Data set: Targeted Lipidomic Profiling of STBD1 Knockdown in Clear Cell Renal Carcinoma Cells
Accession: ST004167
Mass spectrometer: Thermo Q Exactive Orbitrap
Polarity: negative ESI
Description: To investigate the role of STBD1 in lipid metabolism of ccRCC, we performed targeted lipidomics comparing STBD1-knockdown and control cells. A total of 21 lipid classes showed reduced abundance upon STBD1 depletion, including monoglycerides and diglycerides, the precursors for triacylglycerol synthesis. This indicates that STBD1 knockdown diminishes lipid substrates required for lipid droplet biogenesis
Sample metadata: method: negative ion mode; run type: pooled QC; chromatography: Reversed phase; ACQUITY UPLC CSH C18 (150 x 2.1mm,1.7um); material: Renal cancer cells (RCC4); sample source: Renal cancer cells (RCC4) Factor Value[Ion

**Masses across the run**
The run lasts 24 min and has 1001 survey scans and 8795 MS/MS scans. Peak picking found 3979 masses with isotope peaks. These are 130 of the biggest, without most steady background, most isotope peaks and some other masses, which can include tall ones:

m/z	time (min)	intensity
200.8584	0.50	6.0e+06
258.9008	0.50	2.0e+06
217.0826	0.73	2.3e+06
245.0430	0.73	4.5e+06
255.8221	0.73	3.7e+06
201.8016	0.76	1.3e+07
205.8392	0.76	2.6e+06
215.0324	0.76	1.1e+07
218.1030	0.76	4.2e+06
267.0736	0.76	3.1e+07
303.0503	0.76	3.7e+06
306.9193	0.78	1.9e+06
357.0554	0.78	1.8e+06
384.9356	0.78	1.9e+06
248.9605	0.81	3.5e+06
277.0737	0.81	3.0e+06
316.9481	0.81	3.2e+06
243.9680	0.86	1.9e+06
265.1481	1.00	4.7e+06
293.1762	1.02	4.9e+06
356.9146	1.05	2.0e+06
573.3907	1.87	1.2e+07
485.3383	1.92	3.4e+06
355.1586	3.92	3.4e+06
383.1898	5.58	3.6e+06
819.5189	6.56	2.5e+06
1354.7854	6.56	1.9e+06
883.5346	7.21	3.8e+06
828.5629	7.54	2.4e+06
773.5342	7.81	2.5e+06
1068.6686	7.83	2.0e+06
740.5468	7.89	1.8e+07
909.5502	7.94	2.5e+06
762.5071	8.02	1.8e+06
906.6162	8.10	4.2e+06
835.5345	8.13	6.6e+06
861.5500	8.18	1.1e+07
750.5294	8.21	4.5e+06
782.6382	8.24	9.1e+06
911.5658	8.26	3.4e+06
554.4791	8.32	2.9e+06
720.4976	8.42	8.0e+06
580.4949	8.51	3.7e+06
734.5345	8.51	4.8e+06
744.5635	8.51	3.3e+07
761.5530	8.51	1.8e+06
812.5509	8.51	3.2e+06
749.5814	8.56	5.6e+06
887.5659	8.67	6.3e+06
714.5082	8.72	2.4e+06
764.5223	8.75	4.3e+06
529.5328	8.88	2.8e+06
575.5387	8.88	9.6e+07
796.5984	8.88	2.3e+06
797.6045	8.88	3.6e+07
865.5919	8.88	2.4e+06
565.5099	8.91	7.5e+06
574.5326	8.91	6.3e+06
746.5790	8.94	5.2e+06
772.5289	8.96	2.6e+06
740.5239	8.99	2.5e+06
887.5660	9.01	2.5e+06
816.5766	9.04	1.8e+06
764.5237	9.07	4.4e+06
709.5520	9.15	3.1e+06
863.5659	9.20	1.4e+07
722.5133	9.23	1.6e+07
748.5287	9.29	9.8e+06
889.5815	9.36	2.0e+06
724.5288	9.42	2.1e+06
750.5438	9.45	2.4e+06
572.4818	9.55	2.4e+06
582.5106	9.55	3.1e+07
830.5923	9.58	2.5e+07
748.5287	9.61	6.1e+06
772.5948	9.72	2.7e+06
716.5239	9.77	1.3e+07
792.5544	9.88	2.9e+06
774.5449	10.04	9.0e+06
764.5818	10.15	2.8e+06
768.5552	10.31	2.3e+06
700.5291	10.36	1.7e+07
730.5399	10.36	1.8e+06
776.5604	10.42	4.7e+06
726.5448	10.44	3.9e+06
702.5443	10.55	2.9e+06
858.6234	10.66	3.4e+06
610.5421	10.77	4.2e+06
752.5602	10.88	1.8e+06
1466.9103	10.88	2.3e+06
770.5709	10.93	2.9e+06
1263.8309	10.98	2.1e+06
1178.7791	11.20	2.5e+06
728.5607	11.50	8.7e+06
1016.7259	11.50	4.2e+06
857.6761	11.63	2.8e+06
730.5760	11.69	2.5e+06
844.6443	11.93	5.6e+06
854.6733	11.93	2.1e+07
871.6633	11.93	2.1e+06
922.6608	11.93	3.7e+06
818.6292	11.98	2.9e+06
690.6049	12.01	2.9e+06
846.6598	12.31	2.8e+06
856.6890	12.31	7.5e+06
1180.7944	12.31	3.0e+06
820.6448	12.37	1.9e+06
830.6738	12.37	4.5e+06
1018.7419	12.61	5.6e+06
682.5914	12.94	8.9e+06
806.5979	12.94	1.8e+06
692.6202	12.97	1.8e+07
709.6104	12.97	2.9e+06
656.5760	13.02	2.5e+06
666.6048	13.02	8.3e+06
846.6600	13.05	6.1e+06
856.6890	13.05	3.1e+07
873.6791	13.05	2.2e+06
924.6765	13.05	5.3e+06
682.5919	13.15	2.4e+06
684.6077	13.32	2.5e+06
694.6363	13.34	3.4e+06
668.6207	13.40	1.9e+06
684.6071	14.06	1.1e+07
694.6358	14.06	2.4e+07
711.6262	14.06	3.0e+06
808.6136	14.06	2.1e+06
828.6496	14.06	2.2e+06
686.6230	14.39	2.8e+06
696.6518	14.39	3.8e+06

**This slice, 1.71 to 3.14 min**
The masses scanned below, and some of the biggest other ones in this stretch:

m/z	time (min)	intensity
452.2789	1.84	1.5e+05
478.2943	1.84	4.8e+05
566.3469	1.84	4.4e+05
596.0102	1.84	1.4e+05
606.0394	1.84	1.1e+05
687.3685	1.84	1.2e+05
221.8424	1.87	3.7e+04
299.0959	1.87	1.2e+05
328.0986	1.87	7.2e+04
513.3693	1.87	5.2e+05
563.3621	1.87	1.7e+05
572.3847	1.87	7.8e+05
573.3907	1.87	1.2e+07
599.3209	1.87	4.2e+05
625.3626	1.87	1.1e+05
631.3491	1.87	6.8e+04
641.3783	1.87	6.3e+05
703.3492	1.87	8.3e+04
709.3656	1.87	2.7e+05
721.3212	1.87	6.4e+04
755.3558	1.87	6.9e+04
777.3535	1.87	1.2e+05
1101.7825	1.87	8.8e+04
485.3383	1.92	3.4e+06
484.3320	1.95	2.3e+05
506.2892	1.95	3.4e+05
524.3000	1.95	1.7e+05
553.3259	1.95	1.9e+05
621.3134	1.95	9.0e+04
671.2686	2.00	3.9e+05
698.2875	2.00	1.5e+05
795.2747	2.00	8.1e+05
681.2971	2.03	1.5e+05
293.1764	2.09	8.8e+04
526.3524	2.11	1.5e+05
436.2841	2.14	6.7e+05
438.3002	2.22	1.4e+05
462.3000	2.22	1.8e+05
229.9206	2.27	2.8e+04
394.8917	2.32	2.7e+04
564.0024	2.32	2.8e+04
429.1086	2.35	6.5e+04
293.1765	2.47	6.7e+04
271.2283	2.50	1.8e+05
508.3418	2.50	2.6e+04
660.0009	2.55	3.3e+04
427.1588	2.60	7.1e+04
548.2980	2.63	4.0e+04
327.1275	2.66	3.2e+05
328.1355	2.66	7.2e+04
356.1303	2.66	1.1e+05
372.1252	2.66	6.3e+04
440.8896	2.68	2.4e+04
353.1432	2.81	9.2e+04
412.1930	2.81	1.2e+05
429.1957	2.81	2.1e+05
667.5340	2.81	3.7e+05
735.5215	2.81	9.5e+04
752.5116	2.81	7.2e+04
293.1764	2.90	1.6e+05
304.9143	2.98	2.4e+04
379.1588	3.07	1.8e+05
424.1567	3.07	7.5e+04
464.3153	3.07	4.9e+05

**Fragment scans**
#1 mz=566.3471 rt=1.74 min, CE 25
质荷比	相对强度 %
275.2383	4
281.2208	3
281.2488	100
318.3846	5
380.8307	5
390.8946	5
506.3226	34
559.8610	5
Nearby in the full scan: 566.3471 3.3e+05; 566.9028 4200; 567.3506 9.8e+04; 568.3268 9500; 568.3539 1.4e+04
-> [M+HCOO]- of LPC 18:1, C26H52NO7P (rule-based lipid annotation). The chain is known only by its carbons and double bonds.
Peaks:
  281.2488 C18H33O2-
  275.2383 C19H31O-

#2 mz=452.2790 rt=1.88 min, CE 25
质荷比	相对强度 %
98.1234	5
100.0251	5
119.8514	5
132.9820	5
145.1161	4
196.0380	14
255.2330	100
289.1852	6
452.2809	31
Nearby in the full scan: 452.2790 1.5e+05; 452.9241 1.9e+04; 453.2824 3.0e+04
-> [M-H]- of LPE 16:0, C21H44NO7P (rule-based lipid annotation).
Peaks:
  452.2809 C21H43NO7P- (precursor)
  255.2330 C16H31O2- (loss of C5H12NO5P)
  196.0380 C5H11NO5P-

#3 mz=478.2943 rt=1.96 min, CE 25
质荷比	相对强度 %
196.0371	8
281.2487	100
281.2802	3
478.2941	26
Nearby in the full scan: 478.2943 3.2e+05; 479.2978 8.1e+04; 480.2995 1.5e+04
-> [M-H]- of LPE 18:1, C23H46NO7P (rule-based lipid annotation). The chain is known only by its carbons and double bonds.
Peaks:
  478.2941 C23H45NO7P- (precursor)
  281.2487 C18H33O2- (loss of C5H12NO5P)
  196.0371 C5H11NO5P-

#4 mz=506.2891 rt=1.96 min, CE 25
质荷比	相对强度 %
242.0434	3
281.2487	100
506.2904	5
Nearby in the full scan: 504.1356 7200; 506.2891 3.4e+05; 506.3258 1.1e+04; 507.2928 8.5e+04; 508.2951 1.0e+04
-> C24H45NO8P-; most likely C24H46NO8P as [M-H]-. No structure assigned. Class: Glycerophospholipids.
Peaks:
  506.2904 C24H45NO8P- (precursor)
  281.2487 C18H33O2-
Candidates for C24H46NO8P [M-H]-, with the chance of each:
  CCCCCCCCC=CCCCCCCCC(=O)OCC(COP(=O)(O)OCCN)OC=O (in silico): 15%
  CCCCCCCCC=CCCCCCCCC(=O)OC(COC=O)COP(=O)(O)OCCN (in silico): 8%
  none of these: 77%

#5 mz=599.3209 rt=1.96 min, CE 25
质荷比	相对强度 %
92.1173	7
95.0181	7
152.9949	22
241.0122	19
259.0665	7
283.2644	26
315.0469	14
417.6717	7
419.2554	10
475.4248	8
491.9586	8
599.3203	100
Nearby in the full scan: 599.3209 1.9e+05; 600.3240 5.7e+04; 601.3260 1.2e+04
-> Lipid: LPI 18:0 (C27H53O12P, [M-H]-).
Peaks:
  599.3203 C27H52O12P- (precursor)
  283.2644 C18H35O2-
  241.0122 C6H10O8P-
  152.9949 C3H6O5P-

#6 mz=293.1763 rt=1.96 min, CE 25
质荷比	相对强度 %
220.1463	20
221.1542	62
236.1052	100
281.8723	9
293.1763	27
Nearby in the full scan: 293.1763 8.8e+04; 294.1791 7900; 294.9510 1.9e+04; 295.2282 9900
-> C17H25O4-; most likely C17H26O4 as [M-H]-. No structure assigned.
Peaks:
  293.1763 C17H25O4- (precursor)
  236.1052 C13H16O4-•
  221.1542 C14H21O2- (loss of C3H4O2)
  220.1463 C14H20O2-•
Candidates for C17H26O4 [M-H]-, with the chance of each:
  CC(C)(C)C1=CC(O)(CCC(=O)O)C=C(C(C)(C)C)C1=O: 37%
  CCOC(=O)C1=CC(O)(C(C)(C)C)C(=O)C(C(C)(C)C)=C1: 4%
  (3,5-ditert-butyl-4-hydroxyphenyl) 3-hydroxypropanoate, CC(C)(C)c1cc(OC(=O)CCO)cc(C(C)(C)C)c1O: 4%
  none of these: 55%

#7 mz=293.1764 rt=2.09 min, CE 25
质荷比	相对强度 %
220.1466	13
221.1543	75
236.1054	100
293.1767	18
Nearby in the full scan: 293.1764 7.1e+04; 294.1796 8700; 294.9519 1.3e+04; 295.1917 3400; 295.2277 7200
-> C17H25O4-; most likely C17H26O4 as [M-H]-. No structure assigned.
Peaks:
  293.1767 C17H25O4- (precursor)
  236.1054 C13H16O4-•
  221.1543 C14H21O2- (loss of C3H4O2)
  220.1466 C14H20O2-•
Candidates for C17H26O4 [M-H]-, with the chance of each:
  CC(C)(C)C1=CC(O)(CCC(=O)O)C=C(C(C)(C)C)C1=O: 37%
  CCOC(=O)C1=CC(O)(C(C)(C)C)C(=O)C(C(C)(C)C)=C1: 4%
  (3,5-ditert-butyl-4-hydroxyphenyl) 3-hydroxypropanoate, CC(C)(C)c1cc(OC(=O)CCO)cc(C(C)(C)C)c1O: 4%
  none of these: 55%

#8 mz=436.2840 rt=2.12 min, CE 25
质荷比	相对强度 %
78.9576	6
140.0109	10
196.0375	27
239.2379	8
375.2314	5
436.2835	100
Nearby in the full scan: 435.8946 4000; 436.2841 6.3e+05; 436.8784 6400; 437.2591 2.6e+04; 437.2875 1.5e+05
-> Composition C21H43NO6P-; not identified further. Class: Glycerophospholipids.
Peaks:
  436.2835 C21H43NO6P- (precursor)
  375.2314 C19H36O5P- (loss of C2H7NO)
  239.2379 C16H31O- (loss of C5H12NO5P)
  196.0375 C5H11NO5P-
  140.0109 C2H7NO4P-

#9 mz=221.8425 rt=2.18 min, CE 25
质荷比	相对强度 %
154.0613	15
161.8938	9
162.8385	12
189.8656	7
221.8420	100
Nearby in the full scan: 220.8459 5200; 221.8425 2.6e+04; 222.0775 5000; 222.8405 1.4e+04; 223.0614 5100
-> Reads as inorganic or metal-containing ion.

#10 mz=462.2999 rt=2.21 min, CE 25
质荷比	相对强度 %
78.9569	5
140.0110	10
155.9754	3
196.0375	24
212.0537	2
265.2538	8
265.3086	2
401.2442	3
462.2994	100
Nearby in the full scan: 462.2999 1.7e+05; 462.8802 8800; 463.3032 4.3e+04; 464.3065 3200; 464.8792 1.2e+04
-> Composition C23H45NO6P-; not identified further. Class: Glycerophospholipids.
Peaks:
  462.2994 C23H45NO6P- (precursor)
  265.2538 C18H33O- (loss of C5H12NO5P)
  196.0375 C5H11NO5P-
  140.0110 C2H7NO4P-

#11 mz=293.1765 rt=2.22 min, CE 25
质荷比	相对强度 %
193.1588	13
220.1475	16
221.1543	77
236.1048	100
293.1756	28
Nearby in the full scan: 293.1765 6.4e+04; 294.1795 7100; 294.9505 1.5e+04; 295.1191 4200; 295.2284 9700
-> C17H25O4-; most likely C17H26O4 as [M-H]-. No structure assigned.
Peaks:
  293.1756 C17H25O4- (precursor)
  236.1048 C13H16O4-•
  221.1543 C14H21O2- (loss of C3H4O2)
  220.1475 C14H20O2-•
  193.1588 C13H21O- (loss of C4H4O3)
Candidates for C17H26O4 [M-H]-, with the chance of each:
  CC(C)(C)C1=CC(O)(CCC(=O)O)C=C(C(C)(C)C)C1=O: 37%
  CCOC(=O)C1=CC(O)(C(C)(C)C)C(=O)C(C(C)(C)C)=C1: 4%
  (3,5-ditert-butyl-4-hydroxyphenyl) 3-hydroxypropanoate, CC(C)(C)c1cc(OC(=O)CCO)cc(C(C)(C)C)c1O: 4%
  none of these: 55%

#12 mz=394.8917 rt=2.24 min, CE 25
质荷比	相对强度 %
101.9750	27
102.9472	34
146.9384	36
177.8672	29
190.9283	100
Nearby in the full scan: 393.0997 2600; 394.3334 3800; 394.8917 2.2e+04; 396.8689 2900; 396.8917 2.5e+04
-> Reads as inorganic or metal-containing ion.

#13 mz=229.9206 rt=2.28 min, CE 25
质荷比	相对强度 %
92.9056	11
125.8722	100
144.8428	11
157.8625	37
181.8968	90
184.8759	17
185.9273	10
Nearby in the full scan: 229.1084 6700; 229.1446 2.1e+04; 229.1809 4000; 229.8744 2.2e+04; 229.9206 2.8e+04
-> Reads as inorganic or metal-containing ion. The spectrum may be mixed.

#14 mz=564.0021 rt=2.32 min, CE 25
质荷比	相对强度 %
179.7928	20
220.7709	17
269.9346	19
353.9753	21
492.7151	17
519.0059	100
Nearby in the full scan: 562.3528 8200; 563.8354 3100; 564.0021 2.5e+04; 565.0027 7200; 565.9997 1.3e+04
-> Reads as inorganic or metal-containing ion.

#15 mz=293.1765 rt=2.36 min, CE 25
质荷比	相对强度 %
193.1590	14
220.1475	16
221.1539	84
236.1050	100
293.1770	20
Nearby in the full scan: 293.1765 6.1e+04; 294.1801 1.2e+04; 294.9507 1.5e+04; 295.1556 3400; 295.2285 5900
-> C17H25O4-; most likely C17H26O4 as [M-H]-. No structure assigned.
Peaks:
  293.1770 C17H25O4- (precursor)
  236.1050 C13H16O4-•
  221.1539 C14H21O2- (loss of C3H4O2)
  220.1475 C14H20O2-•
  193.1590 C13H21O- (loss of C4H4O3)
Candidates for C17H26O4 [M-H]-, with the chance of each:
  CC(C)(C)C1=CC(O)(CCC(=O)O)C=C(C(C)(C)C)C1=O: 37%
  CCOC(=O)C1=CC(O)(C(C)(C)C)C(=O)C(C(C)(C)C)=C1: 4%
  (3,5-ditert-butyl-4-hydroxyphenyl) 3-hydroxypropanoate, CC(C)(C)c1cc(OC(=O)CCO)cc(C(C)(C)C)c1O: 4%
  none of these: 55%

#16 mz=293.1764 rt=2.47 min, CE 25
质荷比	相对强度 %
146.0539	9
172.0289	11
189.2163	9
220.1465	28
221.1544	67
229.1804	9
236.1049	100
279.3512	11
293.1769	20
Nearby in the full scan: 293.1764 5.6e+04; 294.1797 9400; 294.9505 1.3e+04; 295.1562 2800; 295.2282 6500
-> C17H25O4-; most likely C17H26O4 as [M-H]-. No structure assigned.
Peaks:
  293.1769 C17H25O4- (precursor)
  236.1049 C13H16O4-•
  221.1544 C14H21O2- (loss of C3H4O2)
  220.1465 C14H20O2-•
Candidates for C17H26O4 [M-H]-, with the chance of each:
  CC(C)(C)C1=CC(O)(CCC(=O)O)C=C(C(C)(C)C)C1=O: 36%
  CCOC(=O)C1=CC(O)(C(C)(C)C)C(=O)C(C(C)(C)C)=C1: 4%
  (3,5-ditert-butyl-4-hydroxyphenyl) 3-hydroxypropanoate, CC(C)(C)c1cc(OC(=O)CCO)cc(C(C)(C)C)c1O: 4%
  none of these: 56%

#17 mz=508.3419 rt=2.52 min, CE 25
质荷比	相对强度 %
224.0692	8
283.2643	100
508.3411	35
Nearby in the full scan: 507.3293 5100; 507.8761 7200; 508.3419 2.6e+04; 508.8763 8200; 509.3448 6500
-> C25H51NO7P-; most likely C25H52NO7P as [M-H]-. No structure assigned. Class: Glycerophospholipids.
Peaks:
  508.3411 C25H51NO7P- (precursor)
  283.2643 C18H35O2-
  224.0692 C7H15NO5P-
Candidates for C25H52NO7P [M-H]-, with the chance of each:
  CCCCCCCCCCCCCCCCCC(=O)OCC(O)COP(=O)(O)OCCN(C)C: 47%
  none of these: 53%

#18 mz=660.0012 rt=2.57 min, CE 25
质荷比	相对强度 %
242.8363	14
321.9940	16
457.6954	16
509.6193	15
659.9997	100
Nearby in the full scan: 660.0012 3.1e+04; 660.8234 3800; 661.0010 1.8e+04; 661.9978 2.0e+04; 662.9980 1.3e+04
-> Reads as inorganic or metal-containing ion.

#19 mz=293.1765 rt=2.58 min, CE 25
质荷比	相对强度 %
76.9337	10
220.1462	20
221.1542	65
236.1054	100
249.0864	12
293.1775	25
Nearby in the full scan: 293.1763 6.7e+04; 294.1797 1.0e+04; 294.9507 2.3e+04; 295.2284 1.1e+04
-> C17H25O4-; most likely C17H26O4 as [M-H]-. No structure assigned.
Peaks:
  293.1775 C17H25O4- (precursor)
  236.1054 C13H16O4-•
  221.1542 C14H21O2- (loss of C3H4O2)
  220.1462 C14H20O2-•
Candidates for C17H26O4 [M-H]-, with the chance of each:
  CC(C)(C)C1=CC(O)(CCC(=O)O)C=C(C(C)(C)C)C1=O: 36%
  CCOC(=O)C1=CC(O)(C(C)(C)C)C(=O)C(C(C)(C)C)=C1: 4%
  (3,5-ditert-butyl-4-hydroxyphenyl) 3-hydroxypropanoate, CC(C)(C)c1cc(OC(=O)CCO)cc(C(C)(C)C)c1O: 4%
  none of these: 56%

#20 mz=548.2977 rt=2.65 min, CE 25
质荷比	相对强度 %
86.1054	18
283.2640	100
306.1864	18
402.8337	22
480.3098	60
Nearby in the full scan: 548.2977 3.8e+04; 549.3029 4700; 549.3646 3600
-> A weak lead: LPE 18:0, C23H48NO7P, [M-H+HCOONa]-. Another ion of the same compound would help confirm this.
Peaks:
  480.3098 C23H47NO7P- (loss of CHNaO2)
  283.2640 C18H35O2-

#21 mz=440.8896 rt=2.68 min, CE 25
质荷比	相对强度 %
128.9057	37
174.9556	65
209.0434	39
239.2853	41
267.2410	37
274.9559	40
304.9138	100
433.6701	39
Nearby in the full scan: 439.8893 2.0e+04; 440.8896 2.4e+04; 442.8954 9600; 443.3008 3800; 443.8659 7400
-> Reads as inorganic or metal-containing ion.

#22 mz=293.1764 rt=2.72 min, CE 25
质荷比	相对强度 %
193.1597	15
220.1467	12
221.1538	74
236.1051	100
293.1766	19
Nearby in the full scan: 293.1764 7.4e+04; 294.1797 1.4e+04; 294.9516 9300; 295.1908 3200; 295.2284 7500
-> C17H25O4-; most likely C17H26O4 as [M-H]-. No structure assigned.
Peaks:
  293.1766 C17H25O4- (precursor)
  236.1051 C13H16O4-•
  221.1538 C14H21O2- (loss of C3H4O2)
  220.1467 C14H20O2-•
  193.1597 C13H21O- (loss of C4H4O3)
Candidates for C17H26O4 [M-H]-, with the chance of each:
  CC(C)(C)C1=CC(O)(CCC(=O)O)C=C(C(C)(C)C)C1=O: 37%
  CCOC(=O)C1=CC(O)(C(C)(C)C)C(=O)C(C(C)(C)C)=C1: 4%
  (3,5-ditert-butyl-4-hydroxyphenyl) 3-hydroxypropanoate, CC(C)(C)c1cc(OC(=O)CCO)cc(C(C)(C)C)c1O: 4%
  none of these: 55%

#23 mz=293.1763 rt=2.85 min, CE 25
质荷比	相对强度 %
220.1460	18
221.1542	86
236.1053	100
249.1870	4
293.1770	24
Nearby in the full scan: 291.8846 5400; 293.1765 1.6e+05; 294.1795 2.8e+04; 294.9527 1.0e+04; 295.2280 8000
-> C17H25O4-; most likely C17H26O4 as [M-H]-. No structure assigned.
Peaks:
  293.1770 C17H25O4- (precursor)
  236.1053 C13H16O4-•
  221.1542 C14H21O2- (loss of C3H4O2)
  220.1460 C14H20O2-•
Candidates for C17H26O4 [M-H]-, with the chance of each:
  CC(C)(C)C1=CC(O)(CCC(=O)O)C=C(C(C)(C)C)C1=O: 37%
  CCOC(=O)C1=CC(O)(C(C)(C)C)C(=O)C(C(C)(C)C)=C1: 4%
  (3,5-ditert-butyl-4-hydroxyphenyl) 3-hydroxypropanoate, CC(C)(C)c1cc(OC(=O)CCO)cc(C(C)(C)C)c1O: 4%
  none of these: 55%

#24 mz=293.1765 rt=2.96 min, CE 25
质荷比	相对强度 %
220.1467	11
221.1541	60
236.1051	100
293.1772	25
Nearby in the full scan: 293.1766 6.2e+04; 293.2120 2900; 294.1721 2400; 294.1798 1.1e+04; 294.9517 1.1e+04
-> C17H25O4-; most likely C17H26O4 as [M-H]-. No structure assigned.
Peaks:
  293.1772 C17H25O4- (precursor)
  236.1051 C13H16O4-•
  221.1541 C14H21O2- (loss of C3H4O2)
  220.1467 C14H20O2-•
Candidates for C17H26O4 [M-H]-, with the chance of each:
  CC(C)(C)C1=CC(O)(CCC(=O)O)C=C(C(C)(C)C)C1=O: 37%
  CCOC(=O)C1=CC(O)(C(C)(C)C)C(=O)C(C(C)(C)C)=C1: 4%
  (3,5-ditert-butyl-4-hydroxyphenyl) 3-hydroxypropanoate, CC(C)(C)c1cc(OC(=O)CCO)cc(C(C)(C)C)c1O: 4%
  none of these: 55%

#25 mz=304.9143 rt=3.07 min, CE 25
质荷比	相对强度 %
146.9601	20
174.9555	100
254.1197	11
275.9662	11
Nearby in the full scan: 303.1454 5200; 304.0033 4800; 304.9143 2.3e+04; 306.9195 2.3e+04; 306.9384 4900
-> Reads as inorganic or metal-containing ion.

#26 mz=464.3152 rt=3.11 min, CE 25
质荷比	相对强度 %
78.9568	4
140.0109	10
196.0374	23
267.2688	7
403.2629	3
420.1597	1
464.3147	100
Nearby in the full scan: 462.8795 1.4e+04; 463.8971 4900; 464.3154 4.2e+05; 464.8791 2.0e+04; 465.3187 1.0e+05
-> Composition C23H47NO6P-; not identified further.
Peaks:
  464.3147 C23H47NO6P- (precursor)
  403.2629 C21H40O5P- (loss of C2H7NO)
  267.2688 C18H35O- (loss of C5H12NO5P)
  196.0374 C5H11NO5P-
  140.0109 C2H7NO4P-

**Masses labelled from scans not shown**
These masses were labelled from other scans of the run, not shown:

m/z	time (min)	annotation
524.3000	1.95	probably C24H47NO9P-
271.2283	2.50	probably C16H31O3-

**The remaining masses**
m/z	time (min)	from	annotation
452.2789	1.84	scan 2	LPE 16:0, C21H44NO7P [M-H]-
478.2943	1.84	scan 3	LPE 18:1, C23H46NO7P [M-H]-
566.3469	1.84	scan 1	LPC 18:1, C26H52NO7P [M+HCOO]-
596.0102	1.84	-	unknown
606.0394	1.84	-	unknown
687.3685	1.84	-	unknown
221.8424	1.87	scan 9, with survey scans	probably an isotope peak of 219.8453
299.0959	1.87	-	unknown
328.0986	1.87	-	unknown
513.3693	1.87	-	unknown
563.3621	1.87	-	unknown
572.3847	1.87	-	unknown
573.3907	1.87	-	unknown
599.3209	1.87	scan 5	LPI 18:0, C27H53O12P [M-H]-
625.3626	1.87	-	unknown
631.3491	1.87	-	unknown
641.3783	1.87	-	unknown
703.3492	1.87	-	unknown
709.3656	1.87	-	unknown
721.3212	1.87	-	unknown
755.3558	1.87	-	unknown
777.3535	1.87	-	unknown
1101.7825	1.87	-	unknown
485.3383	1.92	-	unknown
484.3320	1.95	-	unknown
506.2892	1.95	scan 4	probably C24H46NO8P [M-H]-
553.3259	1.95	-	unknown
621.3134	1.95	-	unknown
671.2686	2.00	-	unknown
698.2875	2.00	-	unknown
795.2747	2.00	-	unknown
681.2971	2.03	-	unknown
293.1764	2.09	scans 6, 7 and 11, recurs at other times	probably C17H26O4 [M-H]- (perhaps background, or a peak's tail)
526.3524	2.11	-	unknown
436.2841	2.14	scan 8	C21H43NO6P-
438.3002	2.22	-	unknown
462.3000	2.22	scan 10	C23H45NO6P-
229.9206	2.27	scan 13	probably an inorganic or metal-containing ion
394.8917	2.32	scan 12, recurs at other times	probably an inorganic or metal-containing ion (perhaps background, or a peak's tail)
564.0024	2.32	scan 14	probably an inorganic or metal-containing ion
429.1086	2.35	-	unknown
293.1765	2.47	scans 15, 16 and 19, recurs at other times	probably C17H26O4 [M-H]- (perhaps background, or a peak's tail)
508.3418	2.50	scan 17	probably C25H52NO7P [M-H]-
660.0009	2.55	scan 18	probably an inorganic or metal-containing ion
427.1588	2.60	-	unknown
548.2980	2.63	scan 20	tentatively LPE 18:0, C23H48NO7P [M-H+HCOONa]-
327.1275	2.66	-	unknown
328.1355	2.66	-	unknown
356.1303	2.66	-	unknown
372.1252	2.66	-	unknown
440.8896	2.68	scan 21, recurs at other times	probably an inorganic or metal-containing ion (perhaps background, or a peak's tail)
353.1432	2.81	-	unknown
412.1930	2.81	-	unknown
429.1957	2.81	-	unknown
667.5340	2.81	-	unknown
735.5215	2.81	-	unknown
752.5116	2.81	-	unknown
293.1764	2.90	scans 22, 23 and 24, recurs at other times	probably C17H26O4 [M-H]- (perhaps background, or a peak's tail)
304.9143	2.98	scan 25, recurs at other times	probably an inorganic or metal-containing ion (perhaps background, or a peak's tail)
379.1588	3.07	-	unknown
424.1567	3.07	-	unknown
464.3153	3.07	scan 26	C23H47NO6P-